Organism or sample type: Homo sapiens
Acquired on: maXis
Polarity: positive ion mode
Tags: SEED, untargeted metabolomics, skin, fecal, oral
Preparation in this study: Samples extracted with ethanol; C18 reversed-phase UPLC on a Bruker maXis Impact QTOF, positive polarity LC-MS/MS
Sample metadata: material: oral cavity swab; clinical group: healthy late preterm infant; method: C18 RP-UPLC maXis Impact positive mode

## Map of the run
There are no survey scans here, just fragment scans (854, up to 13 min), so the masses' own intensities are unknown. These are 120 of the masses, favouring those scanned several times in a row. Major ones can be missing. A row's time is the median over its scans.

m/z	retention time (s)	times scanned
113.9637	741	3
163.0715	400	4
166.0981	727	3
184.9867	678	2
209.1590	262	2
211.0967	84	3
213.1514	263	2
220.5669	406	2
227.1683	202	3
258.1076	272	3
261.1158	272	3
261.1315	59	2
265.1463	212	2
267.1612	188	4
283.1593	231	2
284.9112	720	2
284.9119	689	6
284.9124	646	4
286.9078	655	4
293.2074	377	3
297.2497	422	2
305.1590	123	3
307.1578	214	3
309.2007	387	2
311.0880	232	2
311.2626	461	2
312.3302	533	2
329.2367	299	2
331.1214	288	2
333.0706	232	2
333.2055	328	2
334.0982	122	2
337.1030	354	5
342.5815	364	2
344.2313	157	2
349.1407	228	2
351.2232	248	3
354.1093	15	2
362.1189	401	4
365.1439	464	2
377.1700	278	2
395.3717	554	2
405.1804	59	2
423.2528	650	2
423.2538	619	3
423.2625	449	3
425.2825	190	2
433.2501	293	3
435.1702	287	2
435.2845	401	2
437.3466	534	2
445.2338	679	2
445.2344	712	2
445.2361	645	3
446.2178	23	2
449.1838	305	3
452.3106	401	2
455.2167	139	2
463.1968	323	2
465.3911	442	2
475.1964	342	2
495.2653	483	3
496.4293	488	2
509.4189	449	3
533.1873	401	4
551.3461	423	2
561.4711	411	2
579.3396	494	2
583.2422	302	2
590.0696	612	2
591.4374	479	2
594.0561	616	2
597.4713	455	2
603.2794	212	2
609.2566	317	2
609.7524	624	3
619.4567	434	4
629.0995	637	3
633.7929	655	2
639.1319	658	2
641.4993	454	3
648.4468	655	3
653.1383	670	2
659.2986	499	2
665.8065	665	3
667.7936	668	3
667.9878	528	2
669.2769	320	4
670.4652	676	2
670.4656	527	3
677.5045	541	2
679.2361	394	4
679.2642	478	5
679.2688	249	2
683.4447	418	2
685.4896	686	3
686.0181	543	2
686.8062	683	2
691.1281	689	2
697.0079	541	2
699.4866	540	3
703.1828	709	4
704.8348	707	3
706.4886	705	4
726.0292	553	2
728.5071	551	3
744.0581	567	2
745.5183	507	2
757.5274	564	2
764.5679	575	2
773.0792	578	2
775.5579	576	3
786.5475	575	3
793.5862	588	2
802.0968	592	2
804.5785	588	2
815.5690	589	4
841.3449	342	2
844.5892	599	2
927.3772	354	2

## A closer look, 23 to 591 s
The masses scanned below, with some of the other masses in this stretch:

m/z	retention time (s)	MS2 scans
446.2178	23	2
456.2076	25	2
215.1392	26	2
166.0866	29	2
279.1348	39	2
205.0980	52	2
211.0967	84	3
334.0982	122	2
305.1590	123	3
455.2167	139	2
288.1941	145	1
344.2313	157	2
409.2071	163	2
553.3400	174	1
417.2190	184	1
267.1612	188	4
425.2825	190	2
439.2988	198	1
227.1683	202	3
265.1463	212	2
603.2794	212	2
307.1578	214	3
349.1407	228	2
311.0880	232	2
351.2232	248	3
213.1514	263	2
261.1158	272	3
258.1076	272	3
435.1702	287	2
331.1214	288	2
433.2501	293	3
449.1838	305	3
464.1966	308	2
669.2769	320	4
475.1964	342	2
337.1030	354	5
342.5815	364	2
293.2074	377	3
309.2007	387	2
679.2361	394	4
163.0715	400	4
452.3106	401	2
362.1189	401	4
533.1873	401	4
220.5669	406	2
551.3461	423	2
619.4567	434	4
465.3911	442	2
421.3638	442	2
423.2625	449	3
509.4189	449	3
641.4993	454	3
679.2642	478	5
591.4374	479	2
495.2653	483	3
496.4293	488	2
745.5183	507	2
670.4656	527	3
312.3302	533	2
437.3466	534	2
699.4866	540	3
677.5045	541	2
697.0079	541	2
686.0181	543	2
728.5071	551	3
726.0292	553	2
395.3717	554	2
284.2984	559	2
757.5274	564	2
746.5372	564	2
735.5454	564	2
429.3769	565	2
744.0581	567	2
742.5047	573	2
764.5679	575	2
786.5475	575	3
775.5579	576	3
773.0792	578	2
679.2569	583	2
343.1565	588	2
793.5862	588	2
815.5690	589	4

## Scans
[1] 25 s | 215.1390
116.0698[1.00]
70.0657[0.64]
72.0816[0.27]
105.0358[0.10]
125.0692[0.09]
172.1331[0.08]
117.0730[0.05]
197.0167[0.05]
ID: Likely formula C10H18N2O3 ([M+H]+, ion C10H19N2O3+).

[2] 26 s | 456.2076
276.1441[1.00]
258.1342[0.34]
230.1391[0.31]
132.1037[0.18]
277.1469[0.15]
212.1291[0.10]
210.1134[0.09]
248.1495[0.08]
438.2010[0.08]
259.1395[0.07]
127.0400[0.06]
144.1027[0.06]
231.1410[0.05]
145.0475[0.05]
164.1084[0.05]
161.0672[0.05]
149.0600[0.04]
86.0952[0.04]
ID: Likely formula C18H33NO12 ([M+H]+, ion C18H34NO12+).
Possible structures for C18H33NO12 [M+H]+ (probability): CC(C)CC(NCC1(O)OCC(O)C(OC2OC(CO)C(O)C(O)C2O)C1O)C(=O)O (0.23); CC(C)CC(NCC1(O)OC(CO)C(OC2OC(CO)C(O)C(O)C2O)C1O)C(=O)O (0.13); not listed (0.64)

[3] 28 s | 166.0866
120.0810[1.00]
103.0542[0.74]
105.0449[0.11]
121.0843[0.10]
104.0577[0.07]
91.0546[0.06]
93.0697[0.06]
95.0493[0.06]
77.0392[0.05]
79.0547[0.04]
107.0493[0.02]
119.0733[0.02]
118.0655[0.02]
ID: C9H11NO2, seen as [M+H]+. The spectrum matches Phenylalanine, NC(Cc1ccccc1)C(=O)O (MSI level 2). A positional isomer or stereoisomer could give the same spectrum.

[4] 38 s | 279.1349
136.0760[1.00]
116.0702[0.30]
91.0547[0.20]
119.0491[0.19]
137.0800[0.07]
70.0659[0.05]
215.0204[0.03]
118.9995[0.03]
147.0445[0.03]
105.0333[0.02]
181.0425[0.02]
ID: [M+H]+, C14H18N2O4, NC(Cc1ccc(O)cc1)C(=O)N1CCCC1C(=O)O, tyrosyl-proline [level 2]

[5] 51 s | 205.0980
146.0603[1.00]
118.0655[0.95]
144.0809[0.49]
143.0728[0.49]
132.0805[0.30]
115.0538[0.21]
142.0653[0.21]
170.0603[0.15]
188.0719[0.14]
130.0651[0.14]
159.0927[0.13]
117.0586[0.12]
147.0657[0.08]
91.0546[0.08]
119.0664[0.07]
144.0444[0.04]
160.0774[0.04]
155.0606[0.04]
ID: Tryptophan, C11H12N2O2, [M+H]+, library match (level 2). SMILES NC(Cc1c[nH]c2ccccc12)C(=O)O A positional isomer or stereoisomer could give the same spectrum.

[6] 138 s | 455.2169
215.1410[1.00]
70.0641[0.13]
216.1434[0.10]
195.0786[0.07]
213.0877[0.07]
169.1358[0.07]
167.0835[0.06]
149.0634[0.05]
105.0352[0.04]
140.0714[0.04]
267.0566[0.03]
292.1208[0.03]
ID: Likely formula C20H30N4O8 ([M+H]+, ion C20H31N4O8+).
Possible structures for C20H30N4O8 [M+H]+ (probability): CC(C)C(NC(=O)C1CCCN1C(=O)C(CCC(=O)O)NC(=O)C1CCC(=O)N1)C(=O)O (in silico) (0.22); not listed (0.78)

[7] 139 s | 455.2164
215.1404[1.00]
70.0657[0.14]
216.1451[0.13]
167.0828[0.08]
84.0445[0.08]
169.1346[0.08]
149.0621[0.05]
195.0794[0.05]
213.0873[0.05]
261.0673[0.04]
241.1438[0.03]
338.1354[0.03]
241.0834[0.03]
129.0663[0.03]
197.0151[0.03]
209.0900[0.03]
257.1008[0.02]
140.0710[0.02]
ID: Likely formula C20H30N4O8 ([M+H]+, ion C20H31N4O8+). This scan alone may not settle the call.
Possible structures for C20H30N4O8 [M+H]+ (probability): CC(C)C(NC(=O)C1CCCN1C(=O)C(CCC(=O)O)NC(=O)C1CCC(=O)N1)C(=O)O (in silico) (0.20); not listed (0.80)

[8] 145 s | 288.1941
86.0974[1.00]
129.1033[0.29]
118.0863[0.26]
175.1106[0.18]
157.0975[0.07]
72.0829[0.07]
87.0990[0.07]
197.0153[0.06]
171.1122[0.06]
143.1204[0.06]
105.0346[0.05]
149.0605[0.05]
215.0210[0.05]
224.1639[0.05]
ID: [M+H]+ of C13H25N3O4; a weak lead is Ile-Gly-Val, CCC(C)C(N)C(=O)NCC(=O)NC(C(=O)O)C(C)C or something close to it. Likely class: Polypeptides.

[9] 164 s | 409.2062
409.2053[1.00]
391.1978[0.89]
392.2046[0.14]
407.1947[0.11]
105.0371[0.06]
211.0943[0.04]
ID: C25H27F2N2O+ fits the precursor's mass; [M+H]+ of C25H26F2N2O. Structure not assigned.

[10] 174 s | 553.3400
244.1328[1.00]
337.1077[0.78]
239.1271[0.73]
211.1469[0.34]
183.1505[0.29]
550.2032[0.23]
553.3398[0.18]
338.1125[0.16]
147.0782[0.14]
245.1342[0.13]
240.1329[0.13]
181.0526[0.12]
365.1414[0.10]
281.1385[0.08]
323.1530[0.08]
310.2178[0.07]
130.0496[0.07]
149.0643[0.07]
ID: Likely formula C26H44N6O7 ([M+H]+, ion C26H45N6O7+). This scan alone may not settle the call.
Possible structures for C26H44N6O7 [M+H]+ (probability): CC(C)CC(N)C(=O)N1CCCC1C(=O)NC(C(=O)N1CCCC1C(=O)NC(CCC(N)=O)C(=O)O)C(C)C (0.43); CCC(C)C(N)C(=O)N1CCCC1C(=O)NC(C(=O)N1CCCC1C(=O)NC(CCC(N)=O)C(=O)O)C(C)C (in silico) (0.05); not listed (0.52)

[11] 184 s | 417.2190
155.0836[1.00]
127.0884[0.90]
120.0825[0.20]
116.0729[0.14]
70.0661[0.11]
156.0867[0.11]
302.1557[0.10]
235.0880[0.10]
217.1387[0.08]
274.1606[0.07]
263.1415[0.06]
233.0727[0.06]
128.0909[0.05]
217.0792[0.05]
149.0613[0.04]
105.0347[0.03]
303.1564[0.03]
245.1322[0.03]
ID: Likely formula C21H28N4O5 ([M+H]+, ion C21H29N4O5+). Likely class: Polypeptides.
Possible structures for C21H28N4O5 [M+H]+ (probability): NCC(=O)N1CCCC1C(=O)NC(Cc1ccccc1)C(=O)N1CCCC1C(=O)O (in silico) (0.21); not listed (0.79)

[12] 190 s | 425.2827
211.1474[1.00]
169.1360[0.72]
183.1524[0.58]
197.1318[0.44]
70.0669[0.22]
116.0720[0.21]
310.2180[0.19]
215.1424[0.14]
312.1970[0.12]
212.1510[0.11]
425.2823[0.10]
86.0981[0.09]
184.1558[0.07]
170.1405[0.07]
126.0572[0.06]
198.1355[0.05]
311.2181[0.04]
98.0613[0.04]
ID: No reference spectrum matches. No formula scored well. Small ions: 116.0720 C5H10NO2+, 86.0981 C5H12N+, 70.0669 C4H8N+. Often a marker: 70.0669 (proline immonium); isomers are possible.

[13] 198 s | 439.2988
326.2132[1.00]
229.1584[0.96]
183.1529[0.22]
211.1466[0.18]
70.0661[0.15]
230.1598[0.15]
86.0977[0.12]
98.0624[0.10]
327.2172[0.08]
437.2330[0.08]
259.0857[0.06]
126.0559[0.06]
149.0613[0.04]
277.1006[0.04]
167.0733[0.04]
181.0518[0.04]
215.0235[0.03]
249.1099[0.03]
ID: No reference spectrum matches. No formula scored well. Small ions: 86.0977 C5H12N+, 70.0661 C4H8N+.

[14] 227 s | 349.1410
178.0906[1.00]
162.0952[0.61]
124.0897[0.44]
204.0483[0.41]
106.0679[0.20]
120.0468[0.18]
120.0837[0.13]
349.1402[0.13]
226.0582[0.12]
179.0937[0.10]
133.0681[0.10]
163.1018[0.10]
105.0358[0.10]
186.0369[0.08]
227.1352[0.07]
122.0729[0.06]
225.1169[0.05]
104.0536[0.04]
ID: Composition C20H22NaO4+; not identified further. Another ion of the same compound would help confirm this. Much of the strong signal is not assigned to this ion.

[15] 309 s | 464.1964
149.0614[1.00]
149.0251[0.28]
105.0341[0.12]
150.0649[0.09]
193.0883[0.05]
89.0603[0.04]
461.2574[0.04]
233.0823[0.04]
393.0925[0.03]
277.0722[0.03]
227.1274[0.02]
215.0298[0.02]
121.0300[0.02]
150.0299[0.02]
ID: Peaks explained: 149.0614 C9H9O2+, 149.0251 C8H5O3+, 105.0341 C7H5O+. Likely formula C23H26O9 ([M+NH4]+, ion C23H30NO9+).
Possible structures for C23H26O9 [M+NH4]+ (probability): O=C(OCCOCCOC(=O)c1ccccc1C(=O)OCCOCCO)c1ccccc1 (in silico) (0.23); not listed (0.77)

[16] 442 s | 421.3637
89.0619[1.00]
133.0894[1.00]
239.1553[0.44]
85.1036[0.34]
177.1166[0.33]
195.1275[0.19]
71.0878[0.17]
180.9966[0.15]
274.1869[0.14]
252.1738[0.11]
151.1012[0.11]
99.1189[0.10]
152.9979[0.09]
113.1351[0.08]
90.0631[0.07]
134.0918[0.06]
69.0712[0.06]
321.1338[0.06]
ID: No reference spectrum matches. No formula scored well. Small ions: 69.0712 C5H9+.

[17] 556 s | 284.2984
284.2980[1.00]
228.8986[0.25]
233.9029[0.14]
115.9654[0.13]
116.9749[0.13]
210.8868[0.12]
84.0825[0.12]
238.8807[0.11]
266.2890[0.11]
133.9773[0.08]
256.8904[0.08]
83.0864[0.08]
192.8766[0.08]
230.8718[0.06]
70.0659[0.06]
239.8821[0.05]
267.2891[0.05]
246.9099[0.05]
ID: Likely inorganic or metal-containing ion.

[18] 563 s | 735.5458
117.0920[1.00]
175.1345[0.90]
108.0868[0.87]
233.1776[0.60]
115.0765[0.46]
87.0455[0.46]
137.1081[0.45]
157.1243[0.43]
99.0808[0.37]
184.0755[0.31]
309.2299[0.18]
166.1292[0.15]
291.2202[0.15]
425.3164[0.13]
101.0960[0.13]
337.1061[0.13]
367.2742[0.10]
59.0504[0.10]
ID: Best ion formula, uncertain: C42H76N2O6P+. This scan alone may not settle the call.

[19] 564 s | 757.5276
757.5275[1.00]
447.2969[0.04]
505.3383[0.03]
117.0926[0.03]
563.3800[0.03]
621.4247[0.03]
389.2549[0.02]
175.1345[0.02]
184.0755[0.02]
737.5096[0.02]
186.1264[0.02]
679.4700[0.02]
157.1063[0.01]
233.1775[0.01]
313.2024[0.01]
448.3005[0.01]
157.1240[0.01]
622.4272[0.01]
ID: Best ion formula, uncertain: C42H75N2NaO6P+. Another ion of the same compound would help confirm this.

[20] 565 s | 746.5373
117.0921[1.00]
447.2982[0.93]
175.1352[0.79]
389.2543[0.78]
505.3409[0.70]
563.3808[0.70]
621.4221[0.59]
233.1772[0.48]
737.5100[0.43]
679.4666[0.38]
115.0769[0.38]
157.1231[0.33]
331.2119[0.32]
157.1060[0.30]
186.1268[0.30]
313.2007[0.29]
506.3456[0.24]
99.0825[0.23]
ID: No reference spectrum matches. Tentative formulas, best first: C40H76NO11+ 0.08.

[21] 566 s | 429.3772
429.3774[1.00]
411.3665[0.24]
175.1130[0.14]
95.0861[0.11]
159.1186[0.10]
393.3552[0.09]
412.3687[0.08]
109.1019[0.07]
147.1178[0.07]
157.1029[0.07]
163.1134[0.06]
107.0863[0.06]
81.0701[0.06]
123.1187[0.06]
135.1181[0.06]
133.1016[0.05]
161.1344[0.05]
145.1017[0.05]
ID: [M+H]+ of C29H48O2; a weak lead is CCC(CCC(C)C1CCC2C3C(=O)C=C4CC(O)CCC4(C)C3CCC12C)C(C)C or something close to it.
Possible structures for C29H48O2 [M+H]+ (probability): CCC(CCC(C)C1CCC2C3C(=O)C=C4CC(O)CCC4(C)C3CCC12C)C(C)C (0.35); CCC(CCC(C)C1CCC2C3C(C=O)=C4CC(O)CCC4(C)C3CCC12C)C(C)C (0.07); Stigmastane-3,6-dione, CCC(CCC(C)C1CCC2C3CC(=O)C4CC(=O)CCC4(C)C3CCC12C)C(C)C (0.05); not listed (0.53)

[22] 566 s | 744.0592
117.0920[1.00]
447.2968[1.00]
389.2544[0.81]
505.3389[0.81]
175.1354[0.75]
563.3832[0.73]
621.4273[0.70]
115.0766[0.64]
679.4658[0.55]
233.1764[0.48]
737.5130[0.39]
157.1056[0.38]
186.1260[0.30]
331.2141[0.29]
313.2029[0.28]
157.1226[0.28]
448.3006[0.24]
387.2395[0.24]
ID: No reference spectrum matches. No formula scored well.

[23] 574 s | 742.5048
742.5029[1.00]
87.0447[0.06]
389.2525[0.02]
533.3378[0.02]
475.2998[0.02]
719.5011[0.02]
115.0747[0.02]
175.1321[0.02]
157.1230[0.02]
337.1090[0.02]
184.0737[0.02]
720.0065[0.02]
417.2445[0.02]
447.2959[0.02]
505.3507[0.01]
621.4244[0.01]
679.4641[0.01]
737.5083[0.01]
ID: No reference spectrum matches. Tentative formulas, best first: C40H73NO9P+ 0.23. Small ions: 87.0447 C4H7O2+.

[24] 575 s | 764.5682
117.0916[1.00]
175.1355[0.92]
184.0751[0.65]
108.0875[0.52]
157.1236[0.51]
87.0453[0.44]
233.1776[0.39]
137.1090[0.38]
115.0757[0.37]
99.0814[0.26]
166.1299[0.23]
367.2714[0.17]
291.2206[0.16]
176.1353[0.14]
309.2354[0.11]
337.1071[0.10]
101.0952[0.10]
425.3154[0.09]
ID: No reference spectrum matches. No formula scored well. Small ions: 137.1090 C8H13N2+, 87.0453 C4H7O2+.

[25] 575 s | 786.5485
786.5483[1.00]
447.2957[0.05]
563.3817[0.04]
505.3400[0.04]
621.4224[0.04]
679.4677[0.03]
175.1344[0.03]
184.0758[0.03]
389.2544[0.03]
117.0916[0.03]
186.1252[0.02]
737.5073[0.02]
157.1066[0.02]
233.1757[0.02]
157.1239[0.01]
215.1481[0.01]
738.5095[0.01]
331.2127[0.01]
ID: Best ion formula, uncertain: C44H78NNaO7P+. Another ion of the same compound would help confirm this.

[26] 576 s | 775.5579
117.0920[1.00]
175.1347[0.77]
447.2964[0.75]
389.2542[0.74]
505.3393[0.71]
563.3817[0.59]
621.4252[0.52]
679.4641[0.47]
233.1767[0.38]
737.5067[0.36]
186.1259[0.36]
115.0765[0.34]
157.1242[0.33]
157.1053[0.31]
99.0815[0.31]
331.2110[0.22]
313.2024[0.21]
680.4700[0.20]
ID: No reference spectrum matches. No formula scored well. Small ions: 157.1242 C9H17O2+.

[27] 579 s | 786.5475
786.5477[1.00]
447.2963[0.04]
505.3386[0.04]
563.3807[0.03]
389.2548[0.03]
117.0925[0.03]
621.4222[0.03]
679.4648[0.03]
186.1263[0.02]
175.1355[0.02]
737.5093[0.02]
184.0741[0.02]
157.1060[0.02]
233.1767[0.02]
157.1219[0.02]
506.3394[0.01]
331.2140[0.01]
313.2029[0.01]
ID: Best ion formula, uncertain: C44H78NNaO7P+. Another ion of the same compound would help confirm this.

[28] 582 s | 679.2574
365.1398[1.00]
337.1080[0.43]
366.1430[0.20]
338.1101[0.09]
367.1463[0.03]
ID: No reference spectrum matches. Tentative formulas, best first: C33H43O15+ 0.32; C31H44NaO15+ 0.09; C28H43N2O17+ 0.09.

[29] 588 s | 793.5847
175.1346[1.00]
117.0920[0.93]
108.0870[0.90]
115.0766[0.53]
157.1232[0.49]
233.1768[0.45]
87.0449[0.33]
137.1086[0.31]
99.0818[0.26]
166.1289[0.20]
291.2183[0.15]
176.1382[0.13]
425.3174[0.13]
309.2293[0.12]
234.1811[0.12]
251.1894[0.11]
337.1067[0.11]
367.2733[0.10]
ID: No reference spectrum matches. No formula scored well. Small ions: 137.1086 C8H13N2+, 87.0449 C4H7O2+.

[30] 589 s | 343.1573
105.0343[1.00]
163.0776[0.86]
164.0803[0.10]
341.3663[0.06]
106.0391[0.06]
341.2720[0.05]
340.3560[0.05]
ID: [M+H]+ of C20H22O5; a weak lead is Di(propylene glycol) dibenzoate, CC(COCC(C)OC(=O)c1ccccc1)OC(=O)c1ccccc1 or something close to it. This scan alone may not settle the call.
Possible structures for C20H22O5 [M+H]+ (probability): Di(propylene glycol) dibenzoate, CC(COCC(C)OC(=O)c1ccccc1)OC(=O)c1ccccc1 (0.33); 3-(3-benzoyloxypropoxy)propyl benzoate, O=C(OCCCOCCCOC(=O)c1ccccc1)c1ccccc1 (0.15); 2-(2-benzoyloxypropoxy)propyl benzoate, CC(COC(=O)c1ccccc1)OCC(C)OC(=O)c1ccccc1 (0.09); 3-(2-benzoyloxypropoxy)propyl benzoate, CC(COCCCOC(=O)c1ccccc1)OC(=O)c1ccccc1 (0.04); not listed (0.39)

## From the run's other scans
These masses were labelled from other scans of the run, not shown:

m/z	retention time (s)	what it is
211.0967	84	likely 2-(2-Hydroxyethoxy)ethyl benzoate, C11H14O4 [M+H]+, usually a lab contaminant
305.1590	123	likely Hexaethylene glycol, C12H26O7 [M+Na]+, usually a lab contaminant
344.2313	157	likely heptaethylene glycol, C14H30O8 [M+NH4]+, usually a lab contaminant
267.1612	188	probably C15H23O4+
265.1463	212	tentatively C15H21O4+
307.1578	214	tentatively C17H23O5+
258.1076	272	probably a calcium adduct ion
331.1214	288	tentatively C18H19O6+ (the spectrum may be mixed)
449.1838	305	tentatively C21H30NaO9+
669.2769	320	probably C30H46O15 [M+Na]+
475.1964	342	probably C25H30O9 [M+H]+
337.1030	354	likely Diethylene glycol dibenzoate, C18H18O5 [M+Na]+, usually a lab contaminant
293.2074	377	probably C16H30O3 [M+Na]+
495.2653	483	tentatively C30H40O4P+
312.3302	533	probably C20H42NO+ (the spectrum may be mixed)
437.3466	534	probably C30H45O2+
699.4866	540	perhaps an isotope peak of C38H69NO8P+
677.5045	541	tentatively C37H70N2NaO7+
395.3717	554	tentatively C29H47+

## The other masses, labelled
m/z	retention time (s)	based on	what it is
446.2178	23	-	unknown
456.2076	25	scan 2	probably C18H33NO12 [M+H]+
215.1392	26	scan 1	probably C10H18N2O3 [M+H]+
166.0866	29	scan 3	putatively Phenylalanine, C9H11NO2 [M+H]+
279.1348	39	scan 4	putatively tyrosyl-proline, C14H18N2O4 [M+H]+
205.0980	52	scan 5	putatively Tryptophan, C11H12N2O2 [M+H]+
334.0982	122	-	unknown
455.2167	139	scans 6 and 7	probably C20H30N4O8 [M+H]+
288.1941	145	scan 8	tentatively Ile-Gly-Val or an isomer, C13H25N3O4 [M+H]+
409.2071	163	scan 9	probably C25H26F2N2O [M+H]+
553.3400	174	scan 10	probably C26H44N6O7 [M+H]+
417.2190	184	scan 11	probably C21H28N4O5 [M+H]+
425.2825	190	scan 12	unknown
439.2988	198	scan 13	unknown
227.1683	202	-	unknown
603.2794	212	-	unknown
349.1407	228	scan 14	probably C20H22NaO4+ (the spectrum may be mixed)
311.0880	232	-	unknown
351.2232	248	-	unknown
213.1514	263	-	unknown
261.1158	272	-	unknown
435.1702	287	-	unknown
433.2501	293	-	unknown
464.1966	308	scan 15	probably C23H26O9 [M+NH4]+
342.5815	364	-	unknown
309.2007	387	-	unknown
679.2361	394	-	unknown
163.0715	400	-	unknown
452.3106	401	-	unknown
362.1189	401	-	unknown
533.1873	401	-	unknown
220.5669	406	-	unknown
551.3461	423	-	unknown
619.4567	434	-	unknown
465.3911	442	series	likely an ethoxylated polymer, in a series with steps of C2H4O
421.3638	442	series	likely an ethoxylated polymer, in a series with steps of C2H4O
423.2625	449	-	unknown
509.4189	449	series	likely an ethoxylated polymer, in a series with steps of C2H4O
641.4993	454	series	likely an ethoxylated polymer, in a series with steps of C2H4O
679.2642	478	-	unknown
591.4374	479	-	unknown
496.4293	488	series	likely an ethoxylated polymer, in a series with steps of C2H4O
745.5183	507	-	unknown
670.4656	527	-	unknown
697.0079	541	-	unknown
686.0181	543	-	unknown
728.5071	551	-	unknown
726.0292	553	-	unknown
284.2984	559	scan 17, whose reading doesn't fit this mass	unknown
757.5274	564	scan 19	tentatively C42H75N2NaO6P+
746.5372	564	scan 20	unknown
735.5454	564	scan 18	tentatively C42H76N2O6P+
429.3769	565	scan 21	tentatively CCC(CCC(C)C1CCC2C3C(=O)C=C4CC(O)CCC4(C)C3CCC12C)C(C)C or an isomer, C29H48O2 [M+H]+
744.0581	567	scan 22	unknown
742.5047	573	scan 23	unknown
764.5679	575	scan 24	unknown
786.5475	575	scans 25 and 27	tentatively C44H78NNaO7P+
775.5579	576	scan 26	unknown
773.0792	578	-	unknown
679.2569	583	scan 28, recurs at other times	unknown (perhaps background, or a peak's tail)
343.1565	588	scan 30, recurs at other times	tentatively Di(propylene glycol) dibenzoate or an isomer, C20H22O5 [M+H]+, usually a lab contaminant (perhaps background, or a peak's tail)
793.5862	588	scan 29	unknown
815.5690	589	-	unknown